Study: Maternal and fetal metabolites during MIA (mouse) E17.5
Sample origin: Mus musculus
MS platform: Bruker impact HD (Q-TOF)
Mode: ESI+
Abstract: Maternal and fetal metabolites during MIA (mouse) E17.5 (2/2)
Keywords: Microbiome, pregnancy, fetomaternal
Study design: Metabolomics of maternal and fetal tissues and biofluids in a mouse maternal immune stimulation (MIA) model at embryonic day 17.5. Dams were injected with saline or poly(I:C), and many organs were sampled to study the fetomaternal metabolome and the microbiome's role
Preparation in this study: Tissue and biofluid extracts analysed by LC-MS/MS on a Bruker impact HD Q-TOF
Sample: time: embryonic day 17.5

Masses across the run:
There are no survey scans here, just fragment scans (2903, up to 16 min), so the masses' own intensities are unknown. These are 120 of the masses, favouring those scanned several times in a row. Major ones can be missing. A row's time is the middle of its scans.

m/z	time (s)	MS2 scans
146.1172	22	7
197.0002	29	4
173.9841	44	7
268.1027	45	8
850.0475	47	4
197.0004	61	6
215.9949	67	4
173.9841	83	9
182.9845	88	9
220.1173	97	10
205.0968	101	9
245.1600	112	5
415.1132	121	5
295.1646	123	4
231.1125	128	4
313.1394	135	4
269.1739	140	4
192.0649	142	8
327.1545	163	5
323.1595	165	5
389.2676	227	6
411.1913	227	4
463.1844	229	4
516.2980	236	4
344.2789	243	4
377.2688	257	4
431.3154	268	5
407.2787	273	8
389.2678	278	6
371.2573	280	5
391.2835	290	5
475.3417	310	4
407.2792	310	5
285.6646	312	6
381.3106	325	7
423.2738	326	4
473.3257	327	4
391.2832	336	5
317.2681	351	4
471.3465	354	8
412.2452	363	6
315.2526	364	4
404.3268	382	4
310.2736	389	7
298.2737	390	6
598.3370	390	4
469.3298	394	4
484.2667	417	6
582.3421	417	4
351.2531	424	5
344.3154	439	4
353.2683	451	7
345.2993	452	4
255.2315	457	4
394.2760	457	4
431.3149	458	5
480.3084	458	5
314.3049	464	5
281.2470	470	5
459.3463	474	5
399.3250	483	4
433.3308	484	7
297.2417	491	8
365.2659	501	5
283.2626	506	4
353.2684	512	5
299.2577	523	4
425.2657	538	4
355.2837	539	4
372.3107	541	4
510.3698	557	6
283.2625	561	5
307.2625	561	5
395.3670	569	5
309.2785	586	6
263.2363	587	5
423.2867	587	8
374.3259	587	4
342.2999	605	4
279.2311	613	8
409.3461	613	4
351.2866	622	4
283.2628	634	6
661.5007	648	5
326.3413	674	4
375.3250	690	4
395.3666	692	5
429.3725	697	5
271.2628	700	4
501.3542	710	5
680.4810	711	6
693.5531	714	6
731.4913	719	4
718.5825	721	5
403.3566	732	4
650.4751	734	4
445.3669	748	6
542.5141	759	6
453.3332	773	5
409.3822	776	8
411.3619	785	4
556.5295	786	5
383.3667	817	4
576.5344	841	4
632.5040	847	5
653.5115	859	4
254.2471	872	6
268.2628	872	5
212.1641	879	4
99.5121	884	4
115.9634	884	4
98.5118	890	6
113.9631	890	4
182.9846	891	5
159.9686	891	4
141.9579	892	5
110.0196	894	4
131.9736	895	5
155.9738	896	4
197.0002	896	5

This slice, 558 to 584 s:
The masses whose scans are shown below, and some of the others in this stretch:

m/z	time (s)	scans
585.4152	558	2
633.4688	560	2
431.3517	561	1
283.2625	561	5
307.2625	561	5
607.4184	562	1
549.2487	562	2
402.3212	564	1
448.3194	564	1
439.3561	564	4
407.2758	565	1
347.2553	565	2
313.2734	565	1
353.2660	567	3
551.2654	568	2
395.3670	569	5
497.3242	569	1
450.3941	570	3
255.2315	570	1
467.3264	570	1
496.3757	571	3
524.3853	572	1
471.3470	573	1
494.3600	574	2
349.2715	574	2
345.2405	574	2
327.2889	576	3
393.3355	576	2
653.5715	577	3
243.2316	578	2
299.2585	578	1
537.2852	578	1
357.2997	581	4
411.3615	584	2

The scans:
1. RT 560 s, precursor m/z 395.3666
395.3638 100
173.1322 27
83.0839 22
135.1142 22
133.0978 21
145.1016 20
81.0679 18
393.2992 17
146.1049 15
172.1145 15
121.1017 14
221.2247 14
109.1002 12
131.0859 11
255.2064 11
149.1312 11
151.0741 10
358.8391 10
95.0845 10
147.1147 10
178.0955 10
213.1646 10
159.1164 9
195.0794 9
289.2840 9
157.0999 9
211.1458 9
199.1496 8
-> Tentative composition C29H47+.

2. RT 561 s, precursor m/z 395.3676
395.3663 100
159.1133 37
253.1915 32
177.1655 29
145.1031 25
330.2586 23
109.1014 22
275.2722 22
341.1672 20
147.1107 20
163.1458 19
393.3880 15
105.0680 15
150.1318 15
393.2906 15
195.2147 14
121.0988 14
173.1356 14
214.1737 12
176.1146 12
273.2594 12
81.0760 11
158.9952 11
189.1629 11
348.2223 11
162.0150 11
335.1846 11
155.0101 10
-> Tentative composition C29H47+. A better scan would help confirm this. Much of the strong signal is not assigned to this ion.

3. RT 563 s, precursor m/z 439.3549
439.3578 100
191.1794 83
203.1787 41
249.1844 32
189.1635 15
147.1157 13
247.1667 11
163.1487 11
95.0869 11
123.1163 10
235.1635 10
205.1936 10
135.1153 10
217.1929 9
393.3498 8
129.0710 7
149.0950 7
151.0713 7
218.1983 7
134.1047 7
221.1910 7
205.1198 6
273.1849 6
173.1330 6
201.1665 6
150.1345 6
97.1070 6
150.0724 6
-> Composition C30H47O2+; not identified further.
Peak formulas, by exact mass: 123.1163 C9H15+; 135.1153 C10H15+; 147.1157 C11H15+; 149.0950 C10H13O+; 189.1635 C14H21+; 191.1794 C14H23+; 203.1787 C15H23+; 205.1936 C15H25+; 249.1844 C16H25O2+ (loss of C14H22); 273.1849 C18H25O2+ (loss of C12H22); 393.3498 C29H45+ (loss of CH2O2); 439.3578 precursor

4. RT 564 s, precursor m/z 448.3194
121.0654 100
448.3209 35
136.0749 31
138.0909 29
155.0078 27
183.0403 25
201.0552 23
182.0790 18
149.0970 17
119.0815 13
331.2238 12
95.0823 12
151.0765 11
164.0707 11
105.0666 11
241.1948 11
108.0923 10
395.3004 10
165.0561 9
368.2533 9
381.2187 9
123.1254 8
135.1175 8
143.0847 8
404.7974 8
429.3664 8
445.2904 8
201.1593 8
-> Low-mass fragments fit 143.0847 C11H11+, 138.0909 C8H12NO+. No confident formula. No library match.

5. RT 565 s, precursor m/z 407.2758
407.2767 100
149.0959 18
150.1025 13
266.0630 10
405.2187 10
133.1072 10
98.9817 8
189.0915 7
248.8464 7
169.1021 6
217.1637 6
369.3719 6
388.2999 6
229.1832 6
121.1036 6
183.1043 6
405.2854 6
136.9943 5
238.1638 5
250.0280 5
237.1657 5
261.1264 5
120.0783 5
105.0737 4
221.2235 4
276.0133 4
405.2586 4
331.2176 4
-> Low-mass fragments fit 149.0959 C10H13O+. No confident formula. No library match.

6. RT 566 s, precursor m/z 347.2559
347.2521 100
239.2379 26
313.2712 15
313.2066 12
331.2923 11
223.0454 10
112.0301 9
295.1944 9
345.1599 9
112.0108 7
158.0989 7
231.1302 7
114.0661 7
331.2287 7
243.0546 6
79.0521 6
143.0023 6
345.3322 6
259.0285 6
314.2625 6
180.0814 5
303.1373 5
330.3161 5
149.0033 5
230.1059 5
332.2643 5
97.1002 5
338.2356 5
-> Low-mass fragments fit 97.1002 C7H13+. No confident formula. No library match.

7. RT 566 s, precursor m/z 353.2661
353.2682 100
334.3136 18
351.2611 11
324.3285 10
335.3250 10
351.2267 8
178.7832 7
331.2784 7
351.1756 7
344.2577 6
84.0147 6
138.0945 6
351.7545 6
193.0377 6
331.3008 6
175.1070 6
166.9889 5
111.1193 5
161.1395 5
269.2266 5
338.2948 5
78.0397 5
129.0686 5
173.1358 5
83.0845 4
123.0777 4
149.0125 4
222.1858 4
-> Low-mass fragments fit 161.1395 C6H17N4O+, 129.0686 C10H9+, 83.0845 C6H11+. No confident formula. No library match.

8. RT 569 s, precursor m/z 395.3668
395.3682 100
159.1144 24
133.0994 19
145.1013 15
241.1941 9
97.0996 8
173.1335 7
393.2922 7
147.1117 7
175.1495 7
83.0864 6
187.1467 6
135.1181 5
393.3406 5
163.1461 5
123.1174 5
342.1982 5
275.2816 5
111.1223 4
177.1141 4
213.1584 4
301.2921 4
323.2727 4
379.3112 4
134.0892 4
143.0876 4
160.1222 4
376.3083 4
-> Low-mass fragments fit 147.1117 C6H15N2O2+, 145.1013 C11H13+. No confident formula. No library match.

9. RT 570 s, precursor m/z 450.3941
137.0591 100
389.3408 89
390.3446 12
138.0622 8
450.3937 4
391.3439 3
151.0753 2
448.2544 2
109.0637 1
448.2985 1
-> Candidate ion formulas, none certain: C28H52NO3+ 0.83. Top candidate: [M+H]+ of C28H51NO3. Under C28H52NO3+: fragment formulas: 389.3408 C26H45O2+, 137.0591 C8H9O2+. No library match.

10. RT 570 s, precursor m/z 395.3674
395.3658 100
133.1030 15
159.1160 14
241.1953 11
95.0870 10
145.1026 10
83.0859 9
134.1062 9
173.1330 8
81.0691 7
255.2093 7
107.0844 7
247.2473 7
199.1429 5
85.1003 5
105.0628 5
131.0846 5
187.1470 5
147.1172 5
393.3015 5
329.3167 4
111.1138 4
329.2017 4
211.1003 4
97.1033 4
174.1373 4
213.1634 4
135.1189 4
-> Tentative composition C29H47+.

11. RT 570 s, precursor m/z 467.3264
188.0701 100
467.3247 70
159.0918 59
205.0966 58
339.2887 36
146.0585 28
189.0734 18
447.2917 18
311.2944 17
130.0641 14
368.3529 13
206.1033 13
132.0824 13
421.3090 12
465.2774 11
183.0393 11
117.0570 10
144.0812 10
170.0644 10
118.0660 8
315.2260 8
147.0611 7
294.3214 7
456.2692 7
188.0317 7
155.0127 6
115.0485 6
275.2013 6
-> C29H42N2O3, [M+H]+: FA 18:2 amide of tryptophan or an isomer (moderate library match). Compound class: N-acyl amide.
Peak formulas, by exact mass: 130.0641 C9H8N+; 146.0585 C9H8NO+; 159.0918 C10H11N2+; 188.0701 C11H10NO2+; 205.0966 C11H13N2O2+; 206.1033 C11H14N2O2+•; 467.3247 precursor

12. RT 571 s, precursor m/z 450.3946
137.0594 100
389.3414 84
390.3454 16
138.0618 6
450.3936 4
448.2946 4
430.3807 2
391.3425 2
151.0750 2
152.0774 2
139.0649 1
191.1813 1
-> Candidate ion formulas, none certain: C28H52NO3+ 0.59. Top candidate: [M+H]+ of C28H51NO3. Under C28H52NO3+: peaks explained: 389.3414 C26H45O2+, 137.0594 C8H9O2+. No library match.

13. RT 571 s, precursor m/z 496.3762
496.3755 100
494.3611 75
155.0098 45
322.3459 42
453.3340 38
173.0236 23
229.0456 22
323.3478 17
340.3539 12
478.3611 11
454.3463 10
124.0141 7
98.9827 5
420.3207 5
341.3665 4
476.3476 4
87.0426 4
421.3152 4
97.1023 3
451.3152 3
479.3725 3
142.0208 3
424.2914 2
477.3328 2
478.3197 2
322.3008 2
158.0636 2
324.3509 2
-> Tentative composition C25H55NO6P+. A better scan would help confirm this.

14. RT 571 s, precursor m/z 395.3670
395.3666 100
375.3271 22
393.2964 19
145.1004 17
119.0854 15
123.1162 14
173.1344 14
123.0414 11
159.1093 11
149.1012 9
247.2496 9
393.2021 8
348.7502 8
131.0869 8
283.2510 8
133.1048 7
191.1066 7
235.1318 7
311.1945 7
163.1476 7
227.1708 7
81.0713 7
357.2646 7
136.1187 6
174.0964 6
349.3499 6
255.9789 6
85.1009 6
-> Tentative composition C29H47+. A better scan would help confirm this.

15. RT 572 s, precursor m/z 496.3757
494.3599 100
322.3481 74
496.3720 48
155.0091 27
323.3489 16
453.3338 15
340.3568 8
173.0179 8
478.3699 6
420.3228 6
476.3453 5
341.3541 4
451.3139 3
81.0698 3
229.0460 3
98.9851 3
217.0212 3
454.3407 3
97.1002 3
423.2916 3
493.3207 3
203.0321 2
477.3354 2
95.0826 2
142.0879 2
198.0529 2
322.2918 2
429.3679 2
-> Tentative composition C25H55NO6P+. A better scan would help confirm this.

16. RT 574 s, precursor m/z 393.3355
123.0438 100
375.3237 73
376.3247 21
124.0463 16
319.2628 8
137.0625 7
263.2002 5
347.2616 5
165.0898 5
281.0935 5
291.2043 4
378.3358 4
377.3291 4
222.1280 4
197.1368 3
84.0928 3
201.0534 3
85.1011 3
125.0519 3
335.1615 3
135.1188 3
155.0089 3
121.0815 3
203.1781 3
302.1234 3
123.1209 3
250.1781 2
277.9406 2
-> Ion C25H45O3+, likely [M+H]+ of C25H44O3; structure open.
Peak formulas, by exact mass: 123.0438 C7H7O2+; 165.0898 C10H13O2+; 263.2002 C17H27O2+ (loss of C8H18O); 319.2628 C21H35O2+ (loss of C4H10O); 375.3237 C25H43O2+ (loss of H2O)

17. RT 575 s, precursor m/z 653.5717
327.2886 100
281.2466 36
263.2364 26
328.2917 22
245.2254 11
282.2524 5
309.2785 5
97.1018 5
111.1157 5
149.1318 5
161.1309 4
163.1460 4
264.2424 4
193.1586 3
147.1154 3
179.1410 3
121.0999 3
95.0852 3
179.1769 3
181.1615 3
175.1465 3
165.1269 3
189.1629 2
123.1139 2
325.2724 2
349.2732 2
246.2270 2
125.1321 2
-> Composition C40H77O6+; not identified further.
Peak formulas, by exact mass: 111.1157 C8H15+; 149.1318 C11H17+; 245.2254 C18H29+; 263.2364 C18H31O+; 281.2466 C18H33O2+; 309.2785 C20H37O2+; 327.2886 C20H39O3+

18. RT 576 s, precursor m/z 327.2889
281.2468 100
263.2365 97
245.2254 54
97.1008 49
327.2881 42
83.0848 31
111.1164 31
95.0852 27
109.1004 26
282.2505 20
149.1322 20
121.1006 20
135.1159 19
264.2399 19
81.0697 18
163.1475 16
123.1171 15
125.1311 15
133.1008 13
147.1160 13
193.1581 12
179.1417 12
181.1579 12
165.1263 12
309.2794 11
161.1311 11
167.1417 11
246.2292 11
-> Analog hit: FA 18:2 ethyl ester | [M+H]+ | delta +18.0106 | +H2O. Ion formula C20H39O3+. Probably water added: a hydrated form, or a less dehydrated ion of the same compound; the site is not known. The link is tentative.
Peak formulas, by exact mass: 81.0697 C6H9+; 83.0848 C6H11+; 95.0852 C7H11+; 97.1008 C7H13+; 109.1004 C8H13+; 111.1164 C8H15+; 121.1006 C9H13+; 123.1171 C9H15+; 125.1311 C9H17+; 133.1008 C10H13+; 135.1159 C10H15+; 147.1160 C11H15+; 149.1322 C11H17+; 161.1311 C12H17+; 163.1475 C12H19+; 165.1263 C11H17O+; 167.1417 C11H19O+ (loss of C9H20O2); 179.1417 C12H19O+; 181.1579 C12H21O+ (loss of C8H18O2); 245.2254 C18H29+; 263.2365 C18H31O+; 281.2468 C18H33O2+ (loss of C2H6O); 327.2881 precursor

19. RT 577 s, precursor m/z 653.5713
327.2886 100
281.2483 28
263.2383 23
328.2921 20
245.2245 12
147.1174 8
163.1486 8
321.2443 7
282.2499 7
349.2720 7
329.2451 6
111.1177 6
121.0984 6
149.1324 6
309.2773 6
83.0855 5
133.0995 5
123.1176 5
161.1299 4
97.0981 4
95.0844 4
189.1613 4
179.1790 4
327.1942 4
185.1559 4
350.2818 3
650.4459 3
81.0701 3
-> The ion at 327.2886 would be the monomer if this is a proton-bound dimer. Low-mass fragments fit 149.1324 C11H17+, 83.0855 C6H11+. No confident formula. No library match.

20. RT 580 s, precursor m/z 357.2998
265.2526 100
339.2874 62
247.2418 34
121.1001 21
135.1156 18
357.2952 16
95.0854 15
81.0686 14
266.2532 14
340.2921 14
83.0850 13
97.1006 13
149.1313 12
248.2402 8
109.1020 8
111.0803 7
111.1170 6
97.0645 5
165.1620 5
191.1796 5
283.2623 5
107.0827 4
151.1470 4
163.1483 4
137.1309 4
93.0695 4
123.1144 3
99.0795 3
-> [M+H]+ of MG 18:1, C21H40O4; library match, given at the level the spectrum supports. Belongs to monoacylglycerol.
Peak formulas, by exact mass: 81.0686 C6H9+; 83.0850 C6H11+; 93.0695 C7H9+; 95.0854 C7H11+; 97.0645 C6H9O+; 97.1006 C7H13+; 99.0795 C6H11O+; 111.0803 C7H11O+; 111.1170 C8H15+; 121.1001 C9H13+; 135.1156 C10H15+; 149.1313 C11H17+; 151.1470 C11H19+; 163.1483 C12H19+; 191.1796 C14H23+; 247.2418 C18H31+; 265.2526 C18H33O+ (loss of C3H8O3); 283.2623 C18H35O2+ (loss of C3H6O2); 339.2874 C21H39O3+ (loss of H2O); 357.2952 precursor

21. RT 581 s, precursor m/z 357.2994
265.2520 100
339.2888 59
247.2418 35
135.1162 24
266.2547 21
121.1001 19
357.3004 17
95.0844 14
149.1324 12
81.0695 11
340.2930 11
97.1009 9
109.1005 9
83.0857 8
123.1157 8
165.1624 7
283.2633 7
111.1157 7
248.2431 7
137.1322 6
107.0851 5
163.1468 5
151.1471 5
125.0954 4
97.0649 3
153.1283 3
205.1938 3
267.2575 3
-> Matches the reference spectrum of MG 18:1: C21H40O4, ion [M+H]+. Belongs to monoacylglycerol.
Peak formulas, by exact mass: 81.0695 C6H9+; 83.0857 C6H11+; 95.0844 C7H11+; 97.0649 C6H9O+; 97.1009 C7H13+; 107.0851 C8H11+; 109.1005 C8H13+; 111.1157 C8H15+; 121.1001 C9H13+; 123.1157 C9H15+; 125.0954 C8H13O+; 135.1162 C10H15+; 137.1322 C10H17+; 149.1324 C11H17+; 151.1471 C11H19+; 163.1468 C12H19+; 165.1624 C12H21+ (loss of C9H20O4); 247.2418 C18H31+; 265.2520 C18H33O+ (loss of C3H8O3); 283.2633 C18H35O2+ (loss of C3H6O2); 339.2888 C21H39O3+ (loss of H2O); 357.3004 precursor

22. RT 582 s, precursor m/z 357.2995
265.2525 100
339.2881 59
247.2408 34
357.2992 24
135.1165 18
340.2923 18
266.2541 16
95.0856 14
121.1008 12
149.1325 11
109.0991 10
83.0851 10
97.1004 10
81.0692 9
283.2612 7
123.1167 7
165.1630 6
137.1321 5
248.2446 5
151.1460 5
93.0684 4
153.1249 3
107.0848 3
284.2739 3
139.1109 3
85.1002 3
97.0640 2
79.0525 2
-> C21H40O4, seen as [M+H]+: MG 18:1. The chain is known only by its carbons and double bonds. Compound class: monoacylglycerol.
Peak formulas, by exact mass: 81.0692 C6H9+; 83.0851 C6H11+; 85.1002 C6H13+; 95.0856 C7H11+; 97.0640 C6H9O+; 97.1004 C7H13+; 107.0848 C8H11+; 121.1008 C9H13+; 123.1167 C9H15+; 135.1165 C10H15+; 137.1321 C10H17+; 139.1109 C9H15O+; 149.1325 C11H17+; 165.1630 C12H21+ (loss of C9H20O4); 247.2408 C18H31+; 265.2525 C18H33O+ (loss of C3H8O3); 283.2612 C18H35O2+ (loss of C3H6O2); 339.2881 C21H39O3+ (loss of H2O); 357.2992 precursor

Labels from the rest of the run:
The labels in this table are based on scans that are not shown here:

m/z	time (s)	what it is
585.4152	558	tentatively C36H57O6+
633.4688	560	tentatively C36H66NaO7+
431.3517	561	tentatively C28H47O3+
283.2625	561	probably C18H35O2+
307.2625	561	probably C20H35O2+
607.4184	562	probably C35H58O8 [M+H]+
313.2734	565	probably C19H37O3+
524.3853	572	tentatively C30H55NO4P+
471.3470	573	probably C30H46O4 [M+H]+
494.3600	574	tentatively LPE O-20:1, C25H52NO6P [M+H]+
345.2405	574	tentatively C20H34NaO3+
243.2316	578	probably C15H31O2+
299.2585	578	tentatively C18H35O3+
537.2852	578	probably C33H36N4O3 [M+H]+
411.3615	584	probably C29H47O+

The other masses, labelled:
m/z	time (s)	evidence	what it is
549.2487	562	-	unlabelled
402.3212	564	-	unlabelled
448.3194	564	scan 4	unlabelled
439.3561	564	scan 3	C30H47O2+
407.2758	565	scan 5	unlabelled
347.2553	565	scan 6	unlabelled
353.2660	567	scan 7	unlabelled
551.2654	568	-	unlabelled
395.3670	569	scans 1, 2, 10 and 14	tentatively C29H47+
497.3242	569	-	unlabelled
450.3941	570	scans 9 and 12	unlabelled
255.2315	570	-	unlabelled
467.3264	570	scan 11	tentatively FA 18:2 amide of tryptophan or an isomer, C29H42N2O3 [M+H]+
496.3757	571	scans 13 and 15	tentatively C25H55NO6P+
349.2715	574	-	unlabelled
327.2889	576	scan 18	C20H39O3+
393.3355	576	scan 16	probably C25H44O3 [M+H]+
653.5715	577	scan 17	C40H77O6+
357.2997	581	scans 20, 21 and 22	putatively MG 18:1, C21H40O4 [M+H]+